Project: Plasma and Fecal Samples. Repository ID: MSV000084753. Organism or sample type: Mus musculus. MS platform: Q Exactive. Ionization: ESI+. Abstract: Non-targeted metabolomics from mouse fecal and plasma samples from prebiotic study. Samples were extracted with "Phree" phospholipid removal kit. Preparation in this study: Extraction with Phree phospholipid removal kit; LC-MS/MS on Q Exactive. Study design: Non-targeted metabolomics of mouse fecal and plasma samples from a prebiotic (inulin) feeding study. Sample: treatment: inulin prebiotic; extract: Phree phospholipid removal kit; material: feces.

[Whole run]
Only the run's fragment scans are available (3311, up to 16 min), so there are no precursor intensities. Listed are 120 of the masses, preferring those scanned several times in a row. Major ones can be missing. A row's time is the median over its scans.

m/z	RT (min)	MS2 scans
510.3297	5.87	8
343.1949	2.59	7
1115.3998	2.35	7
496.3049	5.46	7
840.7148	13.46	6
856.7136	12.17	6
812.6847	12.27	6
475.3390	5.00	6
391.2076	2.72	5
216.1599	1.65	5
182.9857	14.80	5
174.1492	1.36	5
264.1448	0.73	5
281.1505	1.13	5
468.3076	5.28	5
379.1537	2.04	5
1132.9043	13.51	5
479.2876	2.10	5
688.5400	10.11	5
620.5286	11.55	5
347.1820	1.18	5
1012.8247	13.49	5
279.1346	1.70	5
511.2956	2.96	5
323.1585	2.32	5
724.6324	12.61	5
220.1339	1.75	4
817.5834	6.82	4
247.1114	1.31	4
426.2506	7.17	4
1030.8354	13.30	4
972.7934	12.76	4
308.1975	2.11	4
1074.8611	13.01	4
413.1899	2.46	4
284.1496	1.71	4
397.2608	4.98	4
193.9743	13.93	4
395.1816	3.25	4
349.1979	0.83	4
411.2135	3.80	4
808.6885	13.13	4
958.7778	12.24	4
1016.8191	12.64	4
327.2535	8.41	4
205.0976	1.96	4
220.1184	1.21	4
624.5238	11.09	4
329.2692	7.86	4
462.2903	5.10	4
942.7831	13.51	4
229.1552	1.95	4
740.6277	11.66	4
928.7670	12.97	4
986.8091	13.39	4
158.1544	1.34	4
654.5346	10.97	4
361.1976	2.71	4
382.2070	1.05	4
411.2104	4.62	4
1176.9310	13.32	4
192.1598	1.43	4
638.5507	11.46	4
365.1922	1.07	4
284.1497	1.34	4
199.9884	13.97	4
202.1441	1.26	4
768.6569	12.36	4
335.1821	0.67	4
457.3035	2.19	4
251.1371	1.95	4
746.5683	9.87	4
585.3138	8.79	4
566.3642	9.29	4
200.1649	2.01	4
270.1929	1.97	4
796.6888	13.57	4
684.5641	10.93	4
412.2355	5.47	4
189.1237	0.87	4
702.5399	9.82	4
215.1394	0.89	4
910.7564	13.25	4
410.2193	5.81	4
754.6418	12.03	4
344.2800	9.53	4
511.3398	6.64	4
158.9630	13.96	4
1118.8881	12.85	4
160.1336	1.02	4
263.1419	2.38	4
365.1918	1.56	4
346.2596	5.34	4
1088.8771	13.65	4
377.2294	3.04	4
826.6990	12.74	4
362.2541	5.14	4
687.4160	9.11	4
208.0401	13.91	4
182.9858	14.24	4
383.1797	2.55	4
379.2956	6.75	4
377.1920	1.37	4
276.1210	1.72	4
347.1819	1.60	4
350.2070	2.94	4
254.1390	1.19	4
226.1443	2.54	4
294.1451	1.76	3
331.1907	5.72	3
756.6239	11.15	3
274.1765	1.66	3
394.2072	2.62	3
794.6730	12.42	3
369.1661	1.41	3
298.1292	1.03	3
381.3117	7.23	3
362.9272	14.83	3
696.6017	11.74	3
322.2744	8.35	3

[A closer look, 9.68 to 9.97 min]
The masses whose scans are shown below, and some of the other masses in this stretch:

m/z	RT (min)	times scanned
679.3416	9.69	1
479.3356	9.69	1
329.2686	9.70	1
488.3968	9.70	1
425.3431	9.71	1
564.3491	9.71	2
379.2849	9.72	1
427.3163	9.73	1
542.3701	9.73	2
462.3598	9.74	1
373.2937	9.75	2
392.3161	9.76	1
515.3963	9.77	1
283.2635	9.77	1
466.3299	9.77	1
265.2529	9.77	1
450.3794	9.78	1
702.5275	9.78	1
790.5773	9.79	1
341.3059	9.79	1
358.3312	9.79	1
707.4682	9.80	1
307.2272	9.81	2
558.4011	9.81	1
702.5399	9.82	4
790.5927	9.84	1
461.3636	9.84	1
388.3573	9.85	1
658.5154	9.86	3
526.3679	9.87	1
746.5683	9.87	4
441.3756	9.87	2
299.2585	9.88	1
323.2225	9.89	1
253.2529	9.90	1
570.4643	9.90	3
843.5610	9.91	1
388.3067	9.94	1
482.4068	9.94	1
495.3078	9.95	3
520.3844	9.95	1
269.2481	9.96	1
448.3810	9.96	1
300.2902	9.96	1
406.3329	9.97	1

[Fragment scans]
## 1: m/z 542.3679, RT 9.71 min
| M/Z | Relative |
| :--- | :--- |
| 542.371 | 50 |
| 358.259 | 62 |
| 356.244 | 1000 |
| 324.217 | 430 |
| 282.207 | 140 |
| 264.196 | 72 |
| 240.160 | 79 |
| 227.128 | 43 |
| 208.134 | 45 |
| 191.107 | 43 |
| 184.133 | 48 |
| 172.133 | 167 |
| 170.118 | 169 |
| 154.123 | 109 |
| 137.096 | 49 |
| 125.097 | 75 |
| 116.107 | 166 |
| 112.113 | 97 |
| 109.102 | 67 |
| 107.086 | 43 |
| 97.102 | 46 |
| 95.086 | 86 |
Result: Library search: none. Candidate ion formulas, none certain: C29H52NO8+, score 0.36. Low-mass fragments fit 125.097 C8H13O+, 116.107 C6H14NO+, 112.113 C7H14N+, 109.102 C8H13+, 95.086 C7H11+.

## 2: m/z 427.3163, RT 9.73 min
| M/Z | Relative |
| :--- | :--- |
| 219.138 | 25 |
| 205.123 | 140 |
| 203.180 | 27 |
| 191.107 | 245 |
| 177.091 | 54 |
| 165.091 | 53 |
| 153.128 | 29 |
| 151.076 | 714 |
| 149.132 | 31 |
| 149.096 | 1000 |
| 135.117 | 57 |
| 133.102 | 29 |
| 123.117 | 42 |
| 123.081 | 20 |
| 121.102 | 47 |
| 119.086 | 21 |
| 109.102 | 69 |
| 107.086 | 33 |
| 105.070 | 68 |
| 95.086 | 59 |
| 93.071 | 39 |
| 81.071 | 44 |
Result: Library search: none. Formula: undetermined. Low-mass fragments fit 135.117 C10H15+, 109.102 C8H13+, 105.070 C8H9+, 95.086 C7H11+.

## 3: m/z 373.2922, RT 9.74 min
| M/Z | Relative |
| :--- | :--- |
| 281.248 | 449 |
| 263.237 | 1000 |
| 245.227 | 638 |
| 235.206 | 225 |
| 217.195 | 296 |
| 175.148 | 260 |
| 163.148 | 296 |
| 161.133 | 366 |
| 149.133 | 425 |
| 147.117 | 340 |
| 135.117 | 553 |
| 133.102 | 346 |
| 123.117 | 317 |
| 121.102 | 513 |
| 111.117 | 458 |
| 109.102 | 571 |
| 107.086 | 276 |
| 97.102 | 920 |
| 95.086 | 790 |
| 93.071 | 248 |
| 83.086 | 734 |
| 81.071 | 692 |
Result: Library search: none. Formula: undetermined. Low-mass fragments fit 163.148 C12H19+, 161.133 C12H17+, 149.133 C11H17+, 147.117 C11H15+, 135.117 C10H15+, 133.102 C10H13+, 123.117 C9H15+, 121.102 C9H13+, 111.117 C8H15+, 109.102 C8H13+, 107.086 C8H11+, 97.102 C7H13+, 95.086 C7H11+, 93.071 C7H9+, 83.086 C6H11+, 81.071 C6H9+.

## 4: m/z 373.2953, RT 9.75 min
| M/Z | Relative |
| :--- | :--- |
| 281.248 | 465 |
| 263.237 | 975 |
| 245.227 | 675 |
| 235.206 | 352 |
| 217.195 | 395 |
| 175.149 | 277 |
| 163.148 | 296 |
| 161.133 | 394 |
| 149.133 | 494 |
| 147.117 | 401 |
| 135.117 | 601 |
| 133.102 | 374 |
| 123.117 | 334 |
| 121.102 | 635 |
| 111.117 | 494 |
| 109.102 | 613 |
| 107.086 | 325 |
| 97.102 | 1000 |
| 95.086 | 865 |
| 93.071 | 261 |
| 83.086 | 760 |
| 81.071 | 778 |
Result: A weak lead: MG 18:1;O, C21H40O5, [M+H]+. (p = 0.66).
Assigned peaks: m/z 81.071 C6H9+; m/z 83.086 C6H11+; m/z 93.071 C7H9+; m/z 95.086 C7H11+; m/z 97.102 C7H13+; m/z 107.086 C8H11+; m/z 109.102 C8H13+; m/z 111.117 C8H15+; m/z 121.102 C9H13+; m/z 123.117 C9H15+; m/z 133.102 C10H13+; m/z 135.117 C10H15+; m/z 147.117 C11H15+; m/z 149.133 C11H17+; m/z 161.133 C12H17+; m/z 163.148 C12H19+; m/z 175.149 C13H19+; m/z 245.227 C18H29+; m/z 263.237 C18H31O+; m/z 281.248 C18H33O2+ (C3H8O3 lost)

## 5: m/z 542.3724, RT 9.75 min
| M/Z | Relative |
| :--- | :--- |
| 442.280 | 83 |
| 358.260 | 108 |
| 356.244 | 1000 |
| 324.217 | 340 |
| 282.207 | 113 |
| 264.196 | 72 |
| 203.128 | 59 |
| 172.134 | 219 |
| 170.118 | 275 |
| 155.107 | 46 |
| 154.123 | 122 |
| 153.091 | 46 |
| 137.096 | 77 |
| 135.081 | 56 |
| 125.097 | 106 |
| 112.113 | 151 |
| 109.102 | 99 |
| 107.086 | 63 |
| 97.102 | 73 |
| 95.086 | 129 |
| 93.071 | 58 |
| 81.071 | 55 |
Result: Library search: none. Formula: undetermined. Low-mass fragments fit 137.096 C9H13O+, 135.081 C9H11O+, 125.097 C8H13O+, 112.113 C7H14N+, 109.102 C8H13+, 107.086 C8H11+, 97.102 C7H13+, 95.086 C7H11+, 93.071 C7H9+, 81.071 C6H9+.

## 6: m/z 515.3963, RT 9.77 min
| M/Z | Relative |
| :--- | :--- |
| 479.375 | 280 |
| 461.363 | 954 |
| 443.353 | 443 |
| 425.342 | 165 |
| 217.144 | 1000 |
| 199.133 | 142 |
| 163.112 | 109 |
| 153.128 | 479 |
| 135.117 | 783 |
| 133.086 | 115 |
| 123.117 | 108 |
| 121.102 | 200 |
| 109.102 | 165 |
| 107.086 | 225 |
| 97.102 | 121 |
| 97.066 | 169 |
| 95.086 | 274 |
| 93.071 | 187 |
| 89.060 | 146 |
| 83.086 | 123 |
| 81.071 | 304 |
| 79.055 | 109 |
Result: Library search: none. Candidate ion formulas, none certain: C29H55O7+, score 0.54. Top candidate: [M+H]+ of C29H54O7. Assuming C29H55O7+: assigned ions: 479.375 C29H51O5+, 461.363 C29H49O4+, 443.353 C29H47O3+, 425.342 C29H45O2+, 217.144 C11H21O4+, 199.133 C11H19O3+, 163.112 C11H15O+, 153.128 C10H17O+, 135.117 C10H15+, 123.117 C9H15+, 121.102 C9H13+, 109.102 C8H13+, 107.086 C8H11+, 97.102 C7H13+, 97.066 C6H9O+, 95.086 C7H11+, 93.071 C7H9+, 83.086 C6H11+, 81.071 C6H9+, 79.055 C6H7+. Losses from the precursor: 2 H2O to 479.375.

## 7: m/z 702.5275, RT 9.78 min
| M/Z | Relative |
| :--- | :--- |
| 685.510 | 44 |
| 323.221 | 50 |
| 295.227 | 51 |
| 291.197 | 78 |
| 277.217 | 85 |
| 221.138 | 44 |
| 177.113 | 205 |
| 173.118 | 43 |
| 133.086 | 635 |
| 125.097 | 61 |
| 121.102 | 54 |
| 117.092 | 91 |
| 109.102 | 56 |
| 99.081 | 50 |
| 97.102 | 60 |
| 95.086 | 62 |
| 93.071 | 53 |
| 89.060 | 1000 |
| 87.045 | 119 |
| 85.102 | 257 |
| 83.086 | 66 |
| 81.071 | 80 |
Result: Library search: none. Formula: undetermined. Low-mass fragments fit 133.086 C6H13O3+, 125.097 C8H13O+, 121.102 C9H13+, 117.092 C6H13O2+, 109.102 C8H13+, 99.081 C6H11O+, 97.102 C7H13+, 95.086 C7H11+, 93.071 C7H9+, 89.060 C4H9O2+, 87.045 C4H7O2+, 85.102 C6H13+, 83.086 C6H11+, 81.071 C6H9+. Commonly read as 133.086 (polyethylene glycol unit), 89.060 (polyethylene glycol unit), though other structures fit.

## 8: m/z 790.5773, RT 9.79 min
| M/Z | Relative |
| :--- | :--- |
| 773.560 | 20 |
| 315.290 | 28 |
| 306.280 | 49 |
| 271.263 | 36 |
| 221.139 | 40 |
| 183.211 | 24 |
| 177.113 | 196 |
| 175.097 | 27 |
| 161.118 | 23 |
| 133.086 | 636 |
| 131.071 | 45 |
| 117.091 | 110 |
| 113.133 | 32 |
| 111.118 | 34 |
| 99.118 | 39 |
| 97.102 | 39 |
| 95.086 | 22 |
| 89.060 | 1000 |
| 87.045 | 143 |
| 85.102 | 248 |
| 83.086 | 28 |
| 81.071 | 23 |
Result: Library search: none. Formula: undetermined. Low-mass fragments fit 133.086 C6H13O3+, 117.091 C6H13O2+, 89.060 C4H9O2+, 87.045 C4H7O2+, 85.102 C6H13+. Commonly read as 133.086 (polyethylene glycol unit), 89.060 (polyethylene glycol unit), though other structures fit.

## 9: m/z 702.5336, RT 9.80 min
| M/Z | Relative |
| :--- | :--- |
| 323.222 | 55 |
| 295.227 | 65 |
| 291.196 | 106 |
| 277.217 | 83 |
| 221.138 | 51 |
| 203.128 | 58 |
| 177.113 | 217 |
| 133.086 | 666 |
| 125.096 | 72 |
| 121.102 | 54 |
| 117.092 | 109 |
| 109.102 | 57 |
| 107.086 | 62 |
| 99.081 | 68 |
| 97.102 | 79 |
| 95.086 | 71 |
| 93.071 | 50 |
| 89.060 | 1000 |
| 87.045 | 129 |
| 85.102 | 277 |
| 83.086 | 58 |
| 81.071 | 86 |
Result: Ion C35H76NO12+, likely [M+NH4]+ of C35H72O12; structure open. (p = 0.77).
Ranked candidates for C35H72O12 [M+NH4]+: 47% CCCCCCCCCCCCCOCCOCCOCCOCCOCCOCCOCCOCCOCCOCCOCCO; 4% CC(C)CCCCCCCCCCOCCOCCOCCOCCOCCOCCOCCOCCOCCOCCOCCO; 49% none of these
Assigned peaks: m/z 81.071 C6H9+; m/z 83.086 C6H11+; m/z 85.102 C6H13+; m/z 87.045 C4H7O2+; m/z 89.060 C4H9O2+; m/z 93.071 C7H9+; m/z 95.086 C7H11+; m/z 97.102 C7H13+; m/z 99.081 C6H11O+; m/z 107.086 C8H11+; m/z 109.102 C8H13+; m/z 117.092 C6H13O2+; m/z 121.102 C9H13+; m/z 125.096 C8H13O+; m/z 133.086 C6H13O3+; m/z 177.113 C8H17O4+; m/z 203.128 C10H19O4+; m/z 221.138 C10H21O5+; m/z 277.217 C18H29O2+; m/z 291.196 C18H27O3+; m/z 295.227 C18H31O3+; m/z 323.222 C19H31O4+

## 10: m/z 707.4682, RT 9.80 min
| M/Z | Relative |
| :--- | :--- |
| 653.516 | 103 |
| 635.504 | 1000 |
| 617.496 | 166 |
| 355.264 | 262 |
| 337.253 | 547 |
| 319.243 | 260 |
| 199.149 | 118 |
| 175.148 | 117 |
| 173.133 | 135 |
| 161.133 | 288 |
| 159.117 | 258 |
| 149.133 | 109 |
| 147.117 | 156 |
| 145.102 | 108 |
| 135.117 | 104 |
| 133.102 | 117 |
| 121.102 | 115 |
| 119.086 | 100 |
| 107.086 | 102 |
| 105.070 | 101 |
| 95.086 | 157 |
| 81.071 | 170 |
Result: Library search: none. Formula: undetermined. Low-mass fragments fit 173.133 C13H17+, 161.133 C12H17+, 159.117 C12H15+, 149.133 C11H17+, 147.117 C11H15+, 145.102 C11H13+, 135.117 C10H15+, 133.102 C10H13+, 121.102 C9H13+, 119.086 C9H11+, 107.086 C8H11+, 105.070 C8H9+, 95.086 C7H11+, 81.071 C6H9+.

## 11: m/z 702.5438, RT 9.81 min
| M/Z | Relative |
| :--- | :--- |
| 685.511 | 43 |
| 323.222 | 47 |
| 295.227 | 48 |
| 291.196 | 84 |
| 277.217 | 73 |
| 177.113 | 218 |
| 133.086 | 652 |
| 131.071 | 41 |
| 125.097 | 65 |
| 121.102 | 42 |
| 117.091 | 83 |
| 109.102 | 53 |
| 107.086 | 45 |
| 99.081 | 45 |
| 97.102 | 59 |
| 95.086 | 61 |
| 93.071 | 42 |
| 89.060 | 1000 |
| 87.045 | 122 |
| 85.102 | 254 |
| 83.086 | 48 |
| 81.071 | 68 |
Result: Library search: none. Formula: undetermined. Low-mass fragments fit 133.086 C6H13O3+, 125.097 C8H13O+, 117.091 C6H13O2+, 109.102 C8H13+, 97.102 C7H13+, 95.086 C7H11+, 89.060 C4H9O2+, 87.045 C4H7O2+, 85.102 C6H13+, 81.071 C6H9+. Commonly read as 133.086 (polyethylene glycol unit), 89.060 (polyethylene glycol unit), though other structures fit.

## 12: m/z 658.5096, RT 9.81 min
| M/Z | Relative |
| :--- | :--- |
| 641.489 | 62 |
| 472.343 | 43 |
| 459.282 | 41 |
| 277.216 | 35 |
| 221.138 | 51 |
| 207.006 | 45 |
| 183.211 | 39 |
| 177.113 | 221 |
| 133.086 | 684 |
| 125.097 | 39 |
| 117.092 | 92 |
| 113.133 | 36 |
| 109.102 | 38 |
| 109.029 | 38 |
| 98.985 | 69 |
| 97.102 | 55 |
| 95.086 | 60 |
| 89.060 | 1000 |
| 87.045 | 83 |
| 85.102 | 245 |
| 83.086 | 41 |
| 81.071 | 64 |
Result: [M+NH4]+ of C33H68O11; a weak lead is C13-Alcohol-10-ethoxylate, CCCCCCCCCCCCCOCCOCCOCCOCCOCCOCCOCCOCCOCCOCCO or something close to it. (p = 0.52).
Ranked candidates for C33H68O11 [M+NH4]+: 41% C13-Alcohol-10-ethoxylate, CCCCCCCCCCCCCOCCOCCOCCOCCOCCOCCOCCOCCOCCOCCO; 5% CC(C)CCCCCCCCCCOCCOCCOCCOCCOCCOCCOCCOCCOCCOCCO; 54% none of these
Assigned peaks: m/z 81.071 C6H9+; m/z 83.086 C6H11+; m/z 85.102 C6H13+; m/z 87.045 C4H7O2+; m/z 89.060 C4H9O2+; m/z 95.086 C7H11+; m/z 97.102 C7H13+; m/z 117.092 C6H13O2+; m/z 133.086 C6H13O3+; m/z 177.113 C8H17O4+; m/z 221.138 C10H21O5+; m/z 459.282 C20H43O11+; m/z 641.489 C33H69O11+ (NH3 lost)

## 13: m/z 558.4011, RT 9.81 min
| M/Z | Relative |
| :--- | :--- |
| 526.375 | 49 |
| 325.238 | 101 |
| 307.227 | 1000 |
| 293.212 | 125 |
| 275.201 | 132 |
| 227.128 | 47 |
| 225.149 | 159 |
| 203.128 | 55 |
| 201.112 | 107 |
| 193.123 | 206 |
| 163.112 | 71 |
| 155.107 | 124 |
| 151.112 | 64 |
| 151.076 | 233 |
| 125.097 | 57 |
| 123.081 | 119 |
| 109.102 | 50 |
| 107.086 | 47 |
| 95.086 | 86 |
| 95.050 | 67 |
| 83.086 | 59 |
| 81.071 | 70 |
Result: Best ion formula, uncertain: C30H56NO8+.
Assigned peaks: m/z 81.071 C6H9+; m/z 83.086 C6H11+; m/z 95.050 C6H7O+; m/z 95.086 C7H11+; m/z 107.086 C8H11+; m/z 109.102 C8H13+; m/z 123.081 C8H11O+; m/z 125.097 C8H13O+; m/z 151.076 C9H11O2+; m/z 151.112 C10H15O+; m/z 155.107 C9H15O2+; m/z 163.112 C11H15O+; m/z 193.123 C12H17O2+; m/z 201.112 C10H17O4+; m/z 203.128 C10H19O4+; m/z 225.149 C13H21O3+; m/z 227.128 C12H19O4+; m/z 275.201 C18H27O2+; m/z 293.212 C18H29O3+; m/z 307.227 C19H31O3+; m/z 325.238 C19H33O4+; m/z 526.375 C29H52NO7+ (CH4O lost)

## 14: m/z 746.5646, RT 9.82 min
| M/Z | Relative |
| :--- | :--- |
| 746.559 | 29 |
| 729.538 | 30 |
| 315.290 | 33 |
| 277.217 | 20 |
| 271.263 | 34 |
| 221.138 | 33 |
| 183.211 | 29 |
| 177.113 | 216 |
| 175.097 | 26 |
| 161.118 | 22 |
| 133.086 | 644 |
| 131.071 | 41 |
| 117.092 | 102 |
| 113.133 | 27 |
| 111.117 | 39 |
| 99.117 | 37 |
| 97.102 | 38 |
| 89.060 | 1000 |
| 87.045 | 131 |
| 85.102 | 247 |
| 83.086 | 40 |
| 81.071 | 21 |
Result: [M+NH4]+ of C37H76O13; a weak lead is CCCCCCCCCCCCCOCCOCCOCCOCCOCCOCCOCCOCCOCCOCCOCCOCCO or something close to it. (p = 0.51).
Ranked candidates for C37H76O13 [M+NH4]+: 37% CCCCCCCCCCCCCOCCOCCOCCOCCOCCOCCOCCOCCOCCOCCOCCOCCO; 4% CC(C)CCCCCCCCCCOCCOCCOCCOCCOCCOCCOCCOCCOCCOCCOCCOCCO; 59% none of these
Assigned peaks: m/z 83.086 C6H11+; m/z 85.102 C6H13+; m/z 87.045 C4H7O2+; m/z 89.060 C4H9O2+; m/z 117.092 C6H13O2+; m/z 131.071 C6H11O3+; m/z 133.086 C6H13O3+; m/z 177.113 C8H17O4+; m/z 746.559 C37H80NO13+ precursor

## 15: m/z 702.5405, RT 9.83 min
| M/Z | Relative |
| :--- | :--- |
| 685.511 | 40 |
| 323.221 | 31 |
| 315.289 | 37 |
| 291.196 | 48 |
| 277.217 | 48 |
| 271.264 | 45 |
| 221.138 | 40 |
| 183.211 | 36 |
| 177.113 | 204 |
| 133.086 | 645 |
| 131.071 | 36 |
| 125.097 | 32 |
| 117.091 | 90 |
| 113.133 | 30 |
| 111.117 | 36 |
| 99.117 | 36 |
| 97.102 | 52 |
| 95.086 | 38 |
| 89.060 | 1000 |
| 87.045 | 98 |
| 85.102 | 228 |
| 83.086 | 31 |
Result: Ion C35H76NO12+, likely [M+NH4]+ of C35H72O12; structure open. (p = 0.79).
Ranked candidates for C35H72O12 [M+NH4]+: 47% CCCCCCCCCCCCCOCCOCCOCCOCCOCCOCCOCCOCCOCCOCCOCCO; 4% CC(C)CCCCCCCCCCOCCOCCOCCOCCOCCOCCOCCOCCOCCOCCOCCO; 49% none of these
Assigned peaks: m/z 85.102 C6H13+; m/z 87.045 C4H7O2+; m/z 89.060 C4H9O2+; m/z 97.102 C7H13+; m/z 117.091 C6H13O2+; m/z 133.086 C6H13O3+; m/z 177.113 C8H17O4+; m/z 221.138 C10H21O5+; m/z 271.264 C17H35O2+; m/z 277.217 C18H29O2+; m/z 291.196 C18H27O3+; m/z 685.511 C35H73O12+ (NH3 lost)

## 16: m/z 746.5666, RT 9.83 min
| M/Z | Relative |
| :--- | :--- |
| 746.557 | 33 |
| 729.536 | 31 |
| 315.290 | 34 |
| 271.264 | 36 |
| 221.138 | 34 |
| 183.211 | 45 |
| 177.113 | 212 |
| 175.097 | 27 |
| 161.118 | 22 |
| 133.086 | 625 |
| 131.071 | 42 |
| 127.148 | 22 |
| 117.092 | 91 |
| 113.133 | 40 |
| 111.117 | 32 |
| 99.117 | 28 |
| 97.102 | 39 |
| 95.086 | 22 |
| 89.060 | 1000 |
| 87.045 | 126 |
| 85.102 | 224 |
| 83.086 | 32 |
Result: [M+NH4]+ of C37H76O13; a weak lead is CCCCCCCCCCCCCOCCOCCOCCOCCOCCOCCOCCOCCOCCOCCOCCOCCO or something close to it. (p = 0.51).
Ranked candidates for C37H76O13 [M+NH4]+: 37% CCCCCCCCCCCCCOCCOCCOCCOCCOCCOCCOCCOCCOCCOCCOCCOCCO; 4% CC(C)CCCCCCCCCCOCCOCCOCCOCCOCCOCCOCCOCCOCCOCCOCCOCCO; 59% none of these
Assigned peaks: m/z 85.102 C6H13+; m/z 87.045 C4H7O2+; m/z 89.060 C4H9O2+; m/z 113.133 C8H17+; m/z 117.092 C6H13O2+; m/z 131.071 C6H11O3+; m/z 133.086 C6H13O3+; m/z 177.113 C8H17O4+; m/z 183.211 C13H27+; m/z 746.557 C37H80NO13+ precursor

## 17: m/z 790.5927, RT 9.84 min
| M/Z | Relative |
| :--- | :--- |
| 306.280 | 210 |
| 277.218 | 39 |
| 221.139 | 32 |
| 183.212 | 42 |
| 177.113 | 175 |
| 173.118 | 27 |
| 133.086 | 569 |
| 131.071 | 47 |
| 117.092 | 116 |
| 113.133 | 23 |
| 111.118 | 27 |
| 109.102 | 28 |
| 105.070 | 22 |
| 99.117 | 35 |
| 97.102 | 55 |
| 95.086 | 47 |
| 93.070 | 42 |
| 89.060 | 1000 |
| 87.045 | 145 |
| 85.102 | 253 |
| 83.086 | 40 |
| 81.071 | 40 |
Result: Best ion formula, uncertain: C39H84NO14+. (p = 0.84).
Assigned peaks: m/z 81.071 C6H9+; m/z 83.086 C6H11+; m/z 85.102 C6H13+; m/z 87.045 C4H7O2+; m/z 89.060 C4H9O2+; m/z 93.070 C7H9+; m/z 95.086 C7H11+; m/z 97.102 C7H13+; m/z 117.092 C6H13O2+; m/z 131.071 C6H11O3+; m/z 133.086 C6H13O3+; m/z 177.113 C8H17O4+; m/z 183.212 C13H27+; m/z 306.280 C20H36NO+

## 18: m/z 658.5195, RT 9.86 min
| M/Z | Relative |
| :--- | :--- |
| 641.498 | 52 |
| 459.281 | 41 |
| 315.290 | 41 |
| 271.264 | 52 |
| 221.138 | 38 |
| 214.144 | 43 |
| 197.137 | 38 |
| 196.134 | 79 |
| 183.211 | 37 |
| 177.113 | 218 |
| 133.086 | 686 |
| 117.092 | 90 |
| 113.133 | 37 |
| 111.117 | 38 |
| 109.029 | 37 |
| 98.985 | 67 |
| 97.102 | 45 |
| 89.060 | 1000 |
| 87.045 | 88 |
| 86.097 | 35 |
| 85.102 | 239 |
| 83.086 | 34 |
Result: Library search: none. Formula: undetermined. Low-mass fragments fit 133.086 C6H13O3+, 117.092 C6H13O2+, 89.060 C4H9O2+, 87.045 C4H7O2+, 85.102 C6H13+. Commonly read as 133.086 (polyethylene glycol unit), 89.060 (polyethylene glycol unit), though other structures fit.

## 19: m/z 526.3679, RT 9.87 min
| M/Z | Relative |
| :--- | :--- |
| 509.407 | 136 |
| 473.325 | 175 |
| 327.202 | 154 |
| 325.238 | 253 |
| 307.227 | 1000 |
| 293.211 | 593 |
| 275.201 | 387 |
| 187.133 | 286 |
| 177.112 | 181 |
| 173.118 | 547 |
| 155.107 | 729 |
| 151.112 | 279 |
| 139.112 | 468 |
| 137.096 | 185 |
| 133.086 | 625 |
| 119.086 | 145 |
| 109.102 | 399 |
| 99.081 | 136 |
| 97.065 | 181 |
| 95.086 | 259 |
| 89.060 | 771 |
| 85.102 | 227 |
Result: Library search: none. Formula: undetermined. Low-mass fragments fit 133.086 C6H13O3+, 119.086 C9H11+, 109.102 C8H13+, 99.081 C6H11O+, 97.065 C6H9O+, 95.086 C7H11+, 89.060 C4H9O2+, 85.102 C6H13+. Commonly read as 133.086 (polyethylene glycol unit), 89.060 (polyethylene glycol unit), though other structures fit.

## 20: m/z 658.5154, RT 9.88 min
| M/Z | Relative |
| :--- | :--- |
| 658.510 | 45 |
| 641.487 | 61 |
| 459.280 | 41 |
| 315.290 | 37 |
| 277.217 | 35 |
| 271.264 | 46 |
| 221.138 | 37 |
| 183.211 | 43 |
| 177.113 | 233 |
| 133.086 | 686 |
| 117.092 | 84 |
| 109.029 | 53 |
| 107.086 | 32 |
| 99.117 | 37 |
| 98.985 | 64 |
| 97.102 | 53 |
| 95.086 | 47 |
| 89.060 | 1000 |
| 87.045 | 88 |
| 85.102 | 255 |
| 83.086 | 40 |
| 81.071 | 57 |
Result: [M+NH4]+ of C33H68O11; a weak lead is C13-Alcohol-10-ethoxylate, CCCCCCCCCCCCCOCCOCCOCCOCCOCCOCCOCCOCCOCCOCCO or something close to it. (p = 0.52). Class: Organooxygen compounds.
Ranked candidates for C33H68O11 [M+NH4]+: 41% C13-Alcohol-10-ethoxylate, CCCCCCCCCCCCCOCCOCCOCCOCCOCCOCCOCCOCCOCCOCCO; 5% CC(C)CCCCCCCCCCOCCOCCOCCOCCOCCOCCOCCOCCOCCOCCO; 54% none of these
Assigned peaks: m/z 81.071 C6H9+; m/z 83.086 C6H11+; m/z 85.102 C6H13+; m/z 87.045 C4H7O2+; m/z 89.060 C4H9O2+; m/z 95.086 C7H11+; m/z 97.102 C7H13+; m/z 109.029 C6H5O2+; m/z 117.092 C6H13O2+; m/z 133.086 C6H13O3+; m/z 177.113 C8H17O4+; m/z 183.211 C13H27+; m/z 271.264 C17H35O2+; m/z 459.280 C20H43O11+; m/z 641.487 C33H69O11+ (NH3 lost); m/z 658.510 C33H72NO11+ precursor

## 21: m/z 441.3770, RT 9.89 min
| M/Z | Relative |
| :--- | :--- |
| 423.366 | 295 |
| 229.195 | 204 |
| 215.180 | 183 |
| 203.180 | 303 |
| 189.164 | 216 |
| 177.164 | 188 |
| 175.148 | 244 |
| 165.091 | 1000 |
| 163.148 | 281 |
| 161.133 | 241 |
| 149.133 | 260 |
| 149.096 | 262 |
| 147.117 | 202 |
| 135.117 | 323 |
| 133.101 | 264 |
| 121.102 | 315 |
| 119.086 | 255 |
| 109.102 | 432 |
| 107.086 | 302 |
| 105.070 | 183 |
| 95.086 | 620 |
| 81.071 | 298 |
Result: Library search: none. Candidate ion formulas, none certain: C27H53O2S+, score 0.72. Top candidate: [M+H]+ of C27H52O2S. Assuming C27H53O2S+: fragment formulas: 423.366 C27H51OS+, 229.195 C17H25+, 215.180 C16H23+, 203.180 C15H23+, 189.164 C14H21+, 177.164 C13H21+, 175.148 C13H19+, 163.148 C12H19+, 161.133 C12H17+, 149.133 C11H17+, 149.096 C10H13O+, 147.117 C11H15+, 135.117 C10H15+, 133.101 C10H13+, 121.102 C9H13+, 119.086 C9H11+, 109.102 C8H13+, 107.086 C8H11+, 105.070 C8H9+, 95.086 C7H11+, 81.071 C6H9+. Losses from the precursor: H2O to 423.366.

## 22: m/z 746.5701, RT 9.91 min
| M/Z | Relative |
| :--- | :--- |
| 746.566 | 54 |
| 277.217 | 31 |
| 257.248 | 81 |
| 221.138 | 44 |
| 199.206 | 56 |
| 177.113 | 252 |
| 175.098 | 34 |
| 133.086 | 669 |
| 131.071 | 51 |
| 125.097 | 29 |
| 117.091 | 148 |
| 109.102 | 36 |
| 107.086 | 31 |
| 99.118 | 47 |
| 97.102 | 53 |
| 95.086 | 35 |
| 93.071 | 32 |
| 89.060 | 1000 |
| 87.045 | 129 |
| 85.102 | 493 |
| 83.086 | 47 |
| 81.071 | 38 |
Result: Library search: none. Formula: undetermined. Low-mass fragments fit 133.086 C6H13O3+, 131.071 C6H11O3+, 117.091 C6H13O2+, 97.102 C7H13+, 89.060 C4H9O2+, 87.045 C4H7O2+, 85.102 C6H13+. Commonly read as 133.086 (polyethylene glycol unit), 89.060 (polyethylene glycol unit), though other structures fit.

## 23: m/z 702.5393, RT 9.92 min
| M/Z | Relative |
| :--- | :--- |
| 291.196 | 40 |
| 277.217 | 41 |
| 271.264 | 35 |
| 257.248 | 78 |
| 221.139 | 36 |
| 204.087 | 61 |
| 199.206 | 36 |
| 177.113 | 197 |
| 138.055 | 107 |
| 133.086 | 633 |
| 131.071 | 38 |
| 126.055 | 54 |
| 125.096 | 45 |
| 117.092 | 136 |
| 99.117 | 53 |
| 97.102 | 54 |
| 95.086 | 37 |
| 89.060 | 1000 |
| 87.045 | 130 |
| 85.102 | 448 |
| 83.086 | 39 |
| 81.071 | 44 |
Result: Ion C35H76NO12+, likely [M+NH4]+ of C35H72O12; structure open. (p = 0.78).
Ranked candidates for C35H72O12 [M+NH4]+: 47% CCCCCCCCCCCCCOCCOCCOCCOCCOCCOCCOCCOCCOCCOCCOCCO; 4% CC(C)CCCCCCCCCCOCCOCCOCCOCCOCCOCCOCCOCCOCCOCCOCCO; 49% none of these
Assigned peaks: m/z 81.071 C6H9+; m/z 85.102 C6H13+; m/z 87.045 C4H7O2+; m/z 89.060 C4H9O2+; m/z 97.102 C7H13+; m/z 99.117 C7H15+; m/z 117.092 C6H13O2+; m/z 125.096 C8H13O+; m/z 133.086 C6H13O3+; m/z 177.113 C8H17O4+; m/z 204.087 C8H14NO5+; m/z 257.248 C16H33O2+; m/z 277.217 C18H29O2+; m/z 291.196 C18H27O3+

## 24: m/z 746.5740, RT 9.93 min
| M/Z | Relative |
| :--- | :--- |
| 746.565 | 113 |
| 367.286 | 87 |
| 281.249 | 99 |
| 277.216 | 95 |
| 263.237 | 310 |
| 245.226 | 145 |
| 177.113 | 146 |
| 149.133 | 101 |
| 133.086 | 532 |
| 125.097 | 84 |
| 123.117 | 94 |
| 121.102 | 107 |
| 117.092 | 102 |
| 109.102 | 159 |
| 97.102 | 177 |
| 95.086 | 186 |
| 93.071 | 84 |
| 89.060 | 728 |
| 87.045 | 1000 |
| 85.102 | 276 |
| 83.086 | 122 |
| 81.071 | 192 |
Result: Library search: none. Formula: undetermined. Low-mass fragments fit 149.133 C11H17+, 133.086 C6H13O3+, 125.097 C8H13O+, 123.117 C9H15+, 121.102 C9H13+, 117.092 C6H13O2+, 109.102 C8H13+, 97.102 C7H13+, 95.086 C7H11+, 93.071 C7H9+, 89.060 C4H9O2+, 87.045 C4H7O2+, 85.102 C6H13+, 83.086 C6H11+, 81.071 C6H9+. Commonly read as 133.086 (polyethylene glycol unit), 89.060 (polyethylene glycol unit), though other structures fit.

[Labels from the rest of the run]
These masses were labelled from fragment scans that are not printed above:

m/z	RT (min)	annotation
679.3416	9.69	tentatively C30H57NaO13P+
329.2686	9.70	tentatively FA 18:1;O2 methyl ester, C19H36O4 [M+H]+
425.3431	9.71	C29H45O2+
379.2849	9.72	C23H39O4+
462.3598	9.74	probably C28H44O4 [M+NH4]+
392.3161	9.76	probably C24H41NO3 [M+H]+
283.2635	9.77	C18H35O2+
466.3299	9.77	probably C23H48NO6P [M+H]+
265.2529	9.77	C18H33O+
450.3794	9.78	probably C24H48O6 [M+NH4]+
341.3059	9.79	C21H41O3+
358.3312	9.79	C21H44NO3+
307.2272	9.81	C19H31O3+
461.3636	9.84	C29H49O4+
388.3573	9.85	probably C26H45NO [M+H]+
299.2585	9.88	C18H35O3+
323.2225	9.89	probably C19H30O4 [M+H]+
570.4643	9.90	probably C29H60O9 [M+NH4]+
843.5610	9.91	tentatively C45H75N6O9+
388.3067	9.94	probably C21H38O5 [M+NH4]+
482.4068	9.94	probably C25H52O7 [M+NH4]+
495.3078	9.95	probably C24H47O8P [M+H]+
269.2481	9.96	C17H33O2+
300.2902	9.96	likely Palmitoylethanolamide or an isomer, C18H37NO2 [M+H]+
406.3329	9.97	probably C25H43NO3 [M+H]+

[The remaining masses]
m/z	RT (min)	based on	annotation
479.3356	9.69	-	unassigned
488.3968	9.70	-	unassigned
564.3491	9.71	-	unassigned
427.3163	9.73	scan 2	unassigned
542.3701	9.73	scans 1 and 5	unassigned
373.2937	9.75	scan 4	tentatively MG 18:1;O, C21H40O5 [M+H]+
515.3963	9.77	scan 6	unassigned
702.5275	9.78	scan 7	unassigned
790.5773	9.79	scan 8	unassigned
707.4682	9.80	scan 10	unassigned
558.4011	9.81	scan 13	tentatively C30H56NO8+
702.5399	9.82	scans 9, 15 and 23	probably C35H72O12 [M+NH4]+
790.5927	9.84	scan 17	tentatively C39H84NO14+
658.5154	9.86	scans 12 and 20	tentatively C13-Alcohol-10-ethoxylate or an isomer, C33H68O11 [M+NH4]+, usually a lab contaminant
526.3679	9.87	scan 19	unassigned
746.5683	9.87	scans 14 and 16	tentatively CCCCCCCCCCCCCOCCOCCOCCOCCOCCOCCOCCOCCOCCOCCOCCOCCO or an isomer, C37H76O13 [M+NH4]+, usually a lab contaminant
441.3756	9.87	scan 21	unassigned
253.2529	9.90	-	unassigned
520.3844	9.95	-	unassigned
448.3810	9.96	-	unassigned